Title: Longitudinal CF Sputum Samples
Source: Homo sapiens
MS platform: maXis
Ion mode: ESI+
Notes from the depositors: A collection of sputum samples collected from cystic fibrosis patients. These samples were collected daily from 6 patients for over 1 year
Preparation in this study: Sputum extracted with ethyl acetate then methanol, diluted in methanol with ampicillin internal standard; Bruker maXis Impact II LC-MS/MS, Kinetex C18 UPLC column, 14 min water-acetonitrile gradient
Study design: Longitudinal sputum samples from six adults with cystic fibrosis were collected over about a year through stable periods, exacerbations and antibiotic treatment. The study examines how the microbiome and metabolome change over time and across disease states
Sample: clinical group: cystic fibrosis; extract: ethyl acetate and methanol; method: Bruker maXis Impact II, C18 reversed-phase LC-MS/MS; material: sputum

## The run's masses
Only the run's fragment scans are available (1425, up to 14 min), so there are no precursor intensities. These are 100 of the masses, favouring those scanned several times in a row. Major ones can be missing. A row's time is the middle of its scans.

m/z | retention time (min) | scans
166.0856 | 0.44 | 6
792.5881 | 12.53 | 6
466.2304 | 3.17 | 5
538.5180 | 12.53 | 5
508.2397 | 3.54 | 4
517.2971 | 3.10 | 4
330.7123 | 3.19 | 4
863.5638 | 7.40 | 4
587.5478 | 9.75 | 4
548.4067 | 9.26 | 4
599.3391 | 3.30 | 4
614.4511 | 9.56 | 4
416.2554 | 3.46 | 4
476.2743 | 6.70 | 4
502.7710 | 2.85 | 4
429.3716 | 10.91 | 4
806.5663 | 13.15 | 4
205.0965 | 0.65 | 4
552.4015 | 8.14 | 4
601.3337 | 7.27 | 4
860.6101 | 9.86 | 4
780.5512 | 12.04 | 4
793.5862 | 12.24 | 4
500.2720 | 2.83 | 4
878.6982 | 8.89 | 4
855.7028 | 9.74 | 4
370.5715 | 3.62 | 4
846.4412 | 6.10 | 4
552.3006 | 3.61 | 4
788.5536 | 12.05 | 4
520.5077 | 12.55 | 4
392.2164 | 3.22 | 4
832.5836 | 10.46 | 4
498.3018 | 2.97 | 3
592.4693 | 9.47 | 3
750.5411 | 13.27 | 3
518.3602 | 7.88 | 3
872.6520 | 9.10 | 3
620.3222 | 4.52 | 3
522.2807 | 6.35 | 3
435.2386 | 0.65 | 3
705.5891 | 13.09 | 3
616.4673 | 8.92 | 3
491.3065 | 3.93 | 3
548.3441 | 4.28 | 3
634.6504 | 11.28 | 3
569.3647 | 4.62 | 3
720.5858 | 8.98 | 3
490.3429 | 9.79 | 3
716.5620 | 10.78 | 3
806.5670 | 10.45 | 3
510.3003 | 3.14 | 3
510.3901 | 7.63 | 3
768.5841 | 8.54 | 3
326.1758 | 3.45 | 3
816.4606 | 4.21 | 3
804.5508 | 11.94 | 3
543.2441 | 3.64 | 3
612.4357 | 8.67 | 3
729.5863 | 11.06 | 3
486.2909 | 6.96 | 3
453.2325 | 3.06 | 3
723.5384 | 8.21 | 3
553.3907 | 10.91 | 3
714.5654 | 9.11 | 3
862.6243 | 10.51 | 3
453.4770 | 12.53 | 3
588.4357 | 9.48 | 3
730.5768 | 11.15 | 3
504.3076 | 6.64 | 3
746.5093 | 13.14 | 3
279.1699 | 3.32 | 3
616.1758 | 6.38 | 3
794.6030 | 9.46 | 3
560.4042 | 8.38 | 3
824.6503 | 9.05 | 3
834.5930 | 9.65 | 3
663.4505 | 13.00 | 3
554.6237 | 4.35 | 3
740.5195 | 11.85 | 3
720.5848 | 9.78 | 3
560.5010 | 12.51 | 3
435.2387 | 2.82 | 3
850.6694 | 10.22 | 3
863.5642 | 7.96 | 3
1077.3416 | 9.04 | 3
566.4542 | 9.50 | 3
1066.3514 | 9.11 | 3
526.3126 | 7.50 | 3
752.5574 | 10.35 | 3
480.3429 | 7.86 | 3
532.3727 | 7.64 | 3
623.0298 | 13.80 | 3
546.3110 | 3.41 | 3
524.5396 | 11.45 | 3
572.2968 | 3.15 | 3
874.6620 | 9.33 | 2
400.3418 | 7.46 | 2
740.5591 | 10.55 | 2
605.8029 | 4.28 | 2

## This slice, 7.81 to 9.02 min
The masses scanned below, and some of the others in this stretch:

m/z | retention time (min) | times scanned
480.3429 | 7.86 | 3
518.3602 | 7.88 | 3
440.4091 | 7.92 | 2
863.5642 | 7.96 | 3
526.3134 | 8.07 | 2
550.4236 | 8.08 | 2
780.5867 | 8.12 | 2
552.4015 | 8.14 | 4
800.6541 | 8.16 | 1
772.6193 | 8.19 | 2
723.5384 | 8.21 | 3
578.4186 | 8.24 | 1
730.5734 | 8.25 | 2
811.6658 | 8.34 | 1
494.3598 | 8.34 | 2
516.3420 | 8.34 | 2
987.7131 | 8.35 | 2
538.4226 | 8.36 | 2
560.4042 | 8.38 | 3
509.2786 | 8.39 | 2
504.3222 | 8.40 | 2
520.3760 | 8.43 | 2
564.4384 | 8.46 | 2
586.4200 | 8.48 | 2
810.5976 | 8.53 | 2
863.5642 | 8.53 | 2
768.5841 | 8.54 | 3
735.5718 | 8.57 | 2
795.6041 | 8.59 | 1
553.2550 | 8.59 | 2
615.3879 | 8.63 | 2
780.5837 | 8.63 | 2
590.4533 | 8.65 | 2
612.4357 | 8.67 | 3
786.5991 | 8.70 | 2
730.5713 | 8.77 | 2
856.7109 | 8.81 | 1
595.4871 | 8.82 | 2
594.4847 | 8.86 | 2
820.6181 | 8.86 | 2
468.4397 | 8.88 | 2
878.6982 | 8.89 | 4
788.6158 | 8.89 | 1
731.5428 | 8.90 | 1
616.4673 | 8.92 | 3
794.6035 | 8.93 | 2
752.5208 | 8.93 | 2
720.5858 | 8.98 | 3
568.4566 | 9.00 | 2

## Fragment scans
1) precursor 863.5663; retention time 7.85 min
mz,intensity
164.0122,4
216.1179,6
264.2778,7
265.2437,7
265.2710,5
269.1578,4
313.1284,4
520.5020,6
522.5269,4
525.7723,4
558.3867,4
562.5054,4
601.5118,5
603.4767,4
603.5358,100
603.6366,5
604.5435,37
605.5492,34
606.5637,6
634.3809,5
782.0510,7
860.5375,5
Tentative composition C45H84O13P+. This scan alone may not settle the call.

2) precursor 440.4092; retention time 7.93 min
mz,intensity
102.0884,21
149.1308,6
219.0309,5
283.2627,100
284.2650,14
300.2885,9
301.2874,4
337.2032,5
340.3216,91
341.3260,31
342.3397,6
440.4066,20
Tentative composition C27H54NO3+. This scan alone may not settle the call. (p = 0.70).
Peak assignments:
- 149.1308: C11H17+
- 283.2627: C18H35O2+
- 300.2885: C18H38NO2+
- 440.4066: precursor

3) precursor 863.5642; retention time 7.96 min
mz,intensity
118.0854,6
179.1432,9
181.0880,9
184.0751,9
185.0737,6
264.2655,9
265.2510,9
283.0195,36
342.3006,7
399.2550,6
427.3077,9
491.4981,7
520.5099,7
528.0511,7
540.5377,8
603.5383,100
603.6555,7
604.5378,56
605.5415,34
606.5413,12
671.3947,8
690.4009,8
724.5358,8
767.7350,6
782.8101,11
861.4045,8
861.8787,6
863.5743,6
Tentative composition C45H84O13P+. This scan alone may not settle the call. (p = 0.80).
Peak assignments:
- 265.2510: C18H33O+
- 283.0195: C8H12O9P+
- 399.2550: C18H39O9+
- 604.5378: C39H72O4+•

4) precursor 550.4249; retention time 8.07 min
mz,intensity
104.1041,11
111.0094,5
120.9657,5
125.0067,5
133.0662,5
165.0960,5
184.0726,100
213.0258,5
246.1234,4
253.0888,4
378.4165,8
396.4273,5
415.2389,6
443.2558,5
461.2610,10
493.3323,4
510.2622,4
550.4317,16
Likely formula C29H60NO6P ([M+H]+, ion C29H61NO6P+). This scan alone may not settle the call. (p = 0.77).
Peak assignments:
- 246.1234: C11H21NO3P+
Chance of each structure:
- CCCCCCCCCCCCCCCCCCOCC1(COP(=O)([O-])OCC[N+](C)(C)C)CCCO1 as [M+H]+ 31%
- 2-acetyloxydocosyl 2-(trimethylazaniumyl)ethyl phosphate, CCCCCCCCCCCCCCCCCCCCC(COP(=O)([O-])OCC[N+](C)(C)C)OC(C)=O as [M+H]+ 4%
- CCCCCCCCCCCCCCCCCCOCC1(COP(=O)(O)OCC[N+](C)(C)C)CCCO1 as [M]+ 3%
- other 62%

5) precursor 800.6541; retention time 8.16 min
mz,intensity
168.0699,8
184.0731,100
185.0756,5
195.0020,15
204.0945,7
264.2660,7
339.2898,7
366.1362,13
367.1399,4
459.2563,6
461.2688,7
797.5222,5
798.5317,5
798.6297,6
[M+H]+ of PC O-38:2, C46H90NO7P (rule-based lipid annotation). Only the total of carbons and double bonds is known.
Peak assignments:
- 264.2660: C18H34N+

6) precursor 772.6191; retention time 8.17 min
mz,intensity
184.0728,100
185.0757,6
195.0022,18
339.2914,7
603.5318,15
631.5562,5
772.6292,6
Level 3: PC O-36:2 | C44H86NO7P | [M+H]+.
Peak assignments:
- 603.5318: C39H71O4+

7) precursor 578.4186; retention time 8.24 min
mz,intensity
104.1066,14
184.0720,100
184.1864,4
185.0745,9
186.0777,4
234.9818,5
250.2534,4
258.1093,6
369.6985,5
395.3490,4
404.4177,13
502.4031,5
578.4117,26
Level 3: LPC 22:1 | C30H60NO7P | [M+H]+.
Peak assignments:
- 104.1066: C5H14NO+
- 395.3490: C25H47O3+
- 578.4117: precursor

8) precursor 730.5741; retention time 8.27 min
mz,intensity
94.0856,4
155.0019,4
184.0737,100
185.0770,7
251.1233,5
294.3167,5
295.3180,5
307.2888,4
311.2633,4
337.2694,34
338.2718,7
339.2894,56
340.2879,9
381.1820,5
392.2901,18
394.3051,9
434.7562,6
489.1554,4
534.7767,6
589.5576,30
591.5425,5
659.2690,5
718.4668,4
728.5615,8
Composition C41H81NO7P+; not identified further. (p = 1.00). Class: Glycerophospholipids.
Peak assignments:
- 337.2694: C21H37O3+
- 339.2894: C24H37N+•
- 394.3051: C20H45NO4P+
- 591.5425: C35H76O4P+

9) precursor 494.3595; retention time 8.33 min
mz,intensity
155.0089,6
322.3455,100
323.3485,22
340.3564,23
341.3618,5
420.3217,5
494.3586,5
[M+H]+ of LPE O-20:1, C25H52NO6P; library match, given at the level the spectrum supports. The chain is known only by its carbons and double bonds. Compound class: ether lysophosphatidylethanolamine.
Peak assignments:
- 155.0089: C3H8O5P+
- 322.3455: C22H44N+
- 340.3564: C22H46NO+
- 420.3217: C22H47NO4P+ loss of C3H6O2
- 494.3586: precursor

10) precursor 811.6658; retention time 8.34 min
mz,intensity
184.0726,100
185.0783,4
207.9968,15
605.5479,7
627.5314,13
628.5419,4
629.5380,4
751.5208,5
SM 42:3;O2, C47H91N2O6P, [M+H]+; sphingomyelin by its class-specific fragments.
Peak assignments:
- 628.5419: C37H75NO4P+

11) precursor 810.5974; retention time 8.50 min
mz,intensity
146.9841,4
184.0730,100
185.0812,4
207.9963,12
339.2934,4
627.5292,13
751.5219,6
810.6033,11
Likely formula C46H84NO8P ([M+H]+, ion C46H85NO8P+). (p = 0.99). Class: Glycerophospholipids.
Peak assignments:
- 146.9841: C4H4O4P+
- 627.5292: C41H71O4+
- 751.5219: C43H76O8P+ loss of C3H9N
- 810.6033: precursor

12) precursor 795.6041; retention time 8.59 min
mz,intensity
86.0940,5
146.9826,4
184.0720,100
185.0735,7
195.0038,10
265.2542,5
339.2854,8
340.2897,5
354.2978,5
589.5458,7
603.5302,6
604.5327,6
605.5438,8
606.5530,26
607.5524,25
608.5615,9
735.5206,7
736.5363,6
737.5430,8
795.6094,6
Tentatively the lipid PC O-38:5 (C46H84NO7P, [M+H]+). The selected precursor is its M+1 isotope peak. (p = 0.52)

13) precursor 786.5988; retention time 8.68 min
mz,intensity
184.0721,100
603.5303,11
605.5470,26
Lipid: PC 36:2 (C44H84NO8P, [M+H]+).
Peak assignments:
- 603.5303: C39H71O4+
- 605.5470: C39H73O4+

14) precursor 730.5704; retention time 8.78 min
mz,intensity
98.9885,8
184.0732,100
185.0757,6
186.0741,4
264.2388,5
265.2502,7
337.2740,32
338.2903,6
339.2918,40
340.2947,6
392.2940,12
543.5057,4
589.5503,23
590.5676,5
Composition C41H81NO7P+; not identified further. (p = 1.00). Class: Glycerophospholipids.
Peak assignments:
- 186.0741: C8H12NO4+
- 265.2502: C18H33O+
- 337.2740: C24H35N+•
- 339.2918: C24H37N+•
- 392.2940: C27H38NO+
- 589.5503: C39H73O3+

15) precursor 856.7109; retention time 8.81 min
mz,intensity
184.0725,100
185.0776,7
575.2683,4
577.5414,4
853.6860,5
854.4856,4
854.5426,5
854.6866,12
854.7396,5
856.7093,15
[M+H]+ of PC O-42:2, C50H98NO7P (rule-based lipid annotation).

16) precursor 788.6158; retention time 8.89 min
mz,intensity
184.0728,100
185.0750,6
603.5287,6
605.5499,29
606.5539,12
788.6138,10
PC 36:1, C44H86NO8P, [M+H]+; phosphatidylcholine by its class-specific fragments. Only the total of carbons and double bonds is known.
Peak assignments:
- 603.5287: C39H71O4+
- 788.6138: precursor

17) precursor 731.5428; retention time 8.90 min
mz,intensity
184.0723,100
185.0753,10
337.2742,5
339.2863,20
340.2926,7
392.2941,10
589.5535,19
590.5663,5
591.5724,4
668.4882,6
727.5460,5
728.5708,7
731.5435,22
Tentative composition C40H77NO8P+. The selected precursor is its M+1 isotope peak. (p = 0.50)

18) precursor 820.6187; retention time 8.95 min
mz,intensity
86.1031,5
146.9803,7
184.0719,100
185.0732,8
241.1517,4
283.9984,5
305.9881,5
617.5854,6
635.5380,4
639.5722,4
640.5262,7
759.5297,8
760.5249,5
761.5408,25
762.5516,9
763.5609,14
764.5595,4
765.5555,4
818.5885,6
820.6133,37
Likely formula C48H86NO7P ([M+H]+, ion C48H87NO7P+). (p = 0.83). Class: Glycerophospholipids.
Peak assignments:
- 761.5408: C45H78O7P+ loss of C3H9N
- 763.5609: C45H80O7P+ loss of C3H7N
- 820.6133: precursor

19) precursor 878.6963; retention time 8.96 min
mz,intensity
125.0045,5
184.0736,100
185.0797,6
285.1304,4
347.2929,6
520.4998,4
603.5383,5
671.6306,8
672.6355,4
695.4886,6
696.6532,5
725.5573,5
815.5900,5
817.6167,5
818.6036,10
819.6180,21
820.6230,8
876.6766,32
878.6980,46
Appears at about the same time as scan 15, and the two masses fit one molecule, C50H98NO7P, as [M+H]+ there and [M+Na]+ here. Going by this scan only: Likely the lipid PC O-44:5 (C52H96NO7P, [M+H]+). (p = 0.79).
Peak assignments:
- 347.2929: C23H39O2+
- 671.6306: C45H83O3+
- 672.6355: C41H87NO3P+
- 819.6180: C49H88O7P+ loss of C3H9N
- 878.6980: precursor

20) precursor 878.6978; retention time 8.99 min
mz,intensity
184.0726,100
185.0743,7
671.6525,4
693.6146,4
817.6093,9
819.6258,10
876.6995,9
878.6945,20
Elutes with scan 15, and the two masses fit one molecule, C50H98NO7P, as [M+H]+ there and [M+Na]+ here. From this scan alone: Likely formula C52H96NO7P ([M+H]+, ion C52H97NO7P+). (p = 0.79). Class: Glycerophospholipids.
Peak assignments:
- 819.6258: C49H88O7P+ loss of C3H9N
- 878.6945: precursor

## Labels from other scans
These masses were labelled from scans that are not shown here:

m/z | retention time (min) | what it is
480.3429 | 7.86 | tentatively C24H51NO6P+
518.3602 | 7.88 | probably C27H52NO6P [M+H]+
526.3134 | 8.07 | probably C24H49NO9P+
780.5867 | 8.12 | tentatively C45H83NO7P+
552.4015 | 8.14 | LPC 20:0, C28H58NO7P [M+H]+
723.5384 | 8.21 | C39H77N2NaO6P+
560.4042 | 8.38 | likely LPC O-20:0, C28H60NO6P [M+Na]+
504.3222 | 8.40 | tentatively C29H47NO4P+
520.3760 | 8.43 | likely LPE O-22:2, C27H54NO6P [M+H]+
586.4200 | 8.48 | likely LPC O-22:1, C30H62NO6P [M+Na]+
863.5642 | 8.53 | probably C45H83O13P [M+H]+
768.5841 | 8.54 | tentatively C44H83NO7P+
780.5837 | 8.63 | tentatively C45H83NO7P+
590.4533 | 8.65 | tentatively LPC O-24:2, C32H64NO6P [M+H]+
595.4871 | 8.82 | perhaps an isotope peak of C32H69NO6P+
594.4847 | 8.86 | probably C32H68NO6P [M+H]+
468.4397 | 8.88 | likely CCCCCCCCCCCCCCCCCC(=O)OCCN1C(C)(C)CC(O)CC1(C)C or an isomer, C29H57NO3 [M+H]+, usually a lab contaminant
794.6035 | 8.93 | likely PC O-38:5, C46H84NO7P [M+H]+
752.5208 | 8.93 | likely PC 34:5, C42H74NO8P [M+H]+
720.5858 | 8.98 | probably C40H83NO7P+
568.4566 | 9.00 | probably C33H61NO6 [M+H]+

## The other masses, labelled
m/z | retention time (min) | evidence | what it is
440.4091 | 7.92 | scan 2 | tentatively C27H54NO3+
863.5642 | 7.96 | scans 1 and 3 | tentatively C45H84O13P+
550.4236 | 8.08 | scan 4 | probably C29H60NO6P [M+H]+
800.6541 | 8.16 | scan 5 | PC O-38:2, C46H90NO7P [M+H]+
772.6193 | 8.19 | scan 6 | PC O-36:2, C44H86NO7P [M+H]+
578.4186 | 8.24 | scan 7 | LPC 22:1, C30H60NO7P [M+H]+
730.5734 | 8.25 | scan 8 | C41H81NO7P+
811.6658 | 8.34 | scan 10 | SM 42:3;O2, C47H91N2O6P [M+H]+
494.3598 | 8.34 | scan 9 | putatively LPE O-20:1, C25H52NO6P [M+H]+
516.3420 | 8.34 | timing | probably [M+Na]+ of the molecule that gives 494.3598 (putatively LPE O-20:1)
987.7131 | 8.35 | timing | probably [2M+H]+ of the molecule that gives 494.3598 (putatively LPE O-20:1)
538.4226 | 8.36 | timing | probably [M+H]+ of the molecule that gives 560.4042 (likely LPC O-20:0)
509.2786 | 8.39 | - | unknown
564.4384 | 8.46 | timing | probably [M+H]+ of the molecule that gives 586.4200 (likely LPC O-22:1)
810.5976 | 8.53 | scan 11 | probably C46H84NO8P [M+H]+
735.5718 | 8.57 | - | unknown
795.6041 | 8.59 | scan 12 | perhaps an isotope peak of C46H85NO7P+
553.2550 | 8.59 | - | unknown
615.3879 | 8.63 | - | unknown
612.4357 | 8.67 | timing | probably [M+Na]+ of the molecule that gives 590.4533 (tentatively LPC O-24:2)
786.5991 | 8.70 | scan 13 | PC 36:2, C44H84NO8P [M+H]+
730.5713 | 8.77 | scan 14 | C41H81NO7P+
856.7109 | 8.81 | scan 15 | PC O-42:2, C50H98NO7P [M+H]+
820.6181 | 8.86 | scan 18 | probably C48H86NO7P [M+H]+
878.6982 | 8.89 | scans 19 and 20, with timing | likely PC O-44:5, C52H96NO7P [M+H]+, though it may just be [M+Na]+ of the molecule that gives 856.7109 (PC O-42:2)
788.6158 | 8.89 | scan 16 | PC 36:1, C44H86NO8P [M+H]+
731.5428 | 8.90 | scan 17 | perhaps an isotope peak of C40H77NO8P+
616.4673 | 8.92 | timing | probably [M+Na]+ of the molecule that gives 594.4847 (C32H68NO6P)

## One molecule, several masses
- At 8.34 min, 3 masses probably come from one molecule, putatively LPE O-20:1 (C25H52NO6P): 494.3598 [M+H]+, 516.3420 [M+Na]+ and 987.7131 [2M+H]+.
- At 8.38 min, 2 masses probably come from one molecule, likely LPC O-20:0 (C28H60NO6P): 560.4042 [M+Na]+ and 538.4226 [M+H]+.
- At 8.48 min, 2 masses probably come from one molecule, likely LPC O-22:1 (C30H62NO6P): 586.4200 [M+Na]+ and 564.4384 [M+H]+.
- At 8.65 min, 2 masses probably come from one molecule, tentatively LPC O-24:2 (C32H64NO6P): 590.4533 [M+H]+ and 612.4357 [M+Na]+.
- At 8.86 min, 2 masses probably come from one molecule, C32H68NO6P: 594.4847 [M+H]+ and 616.4673 [M+Na]+.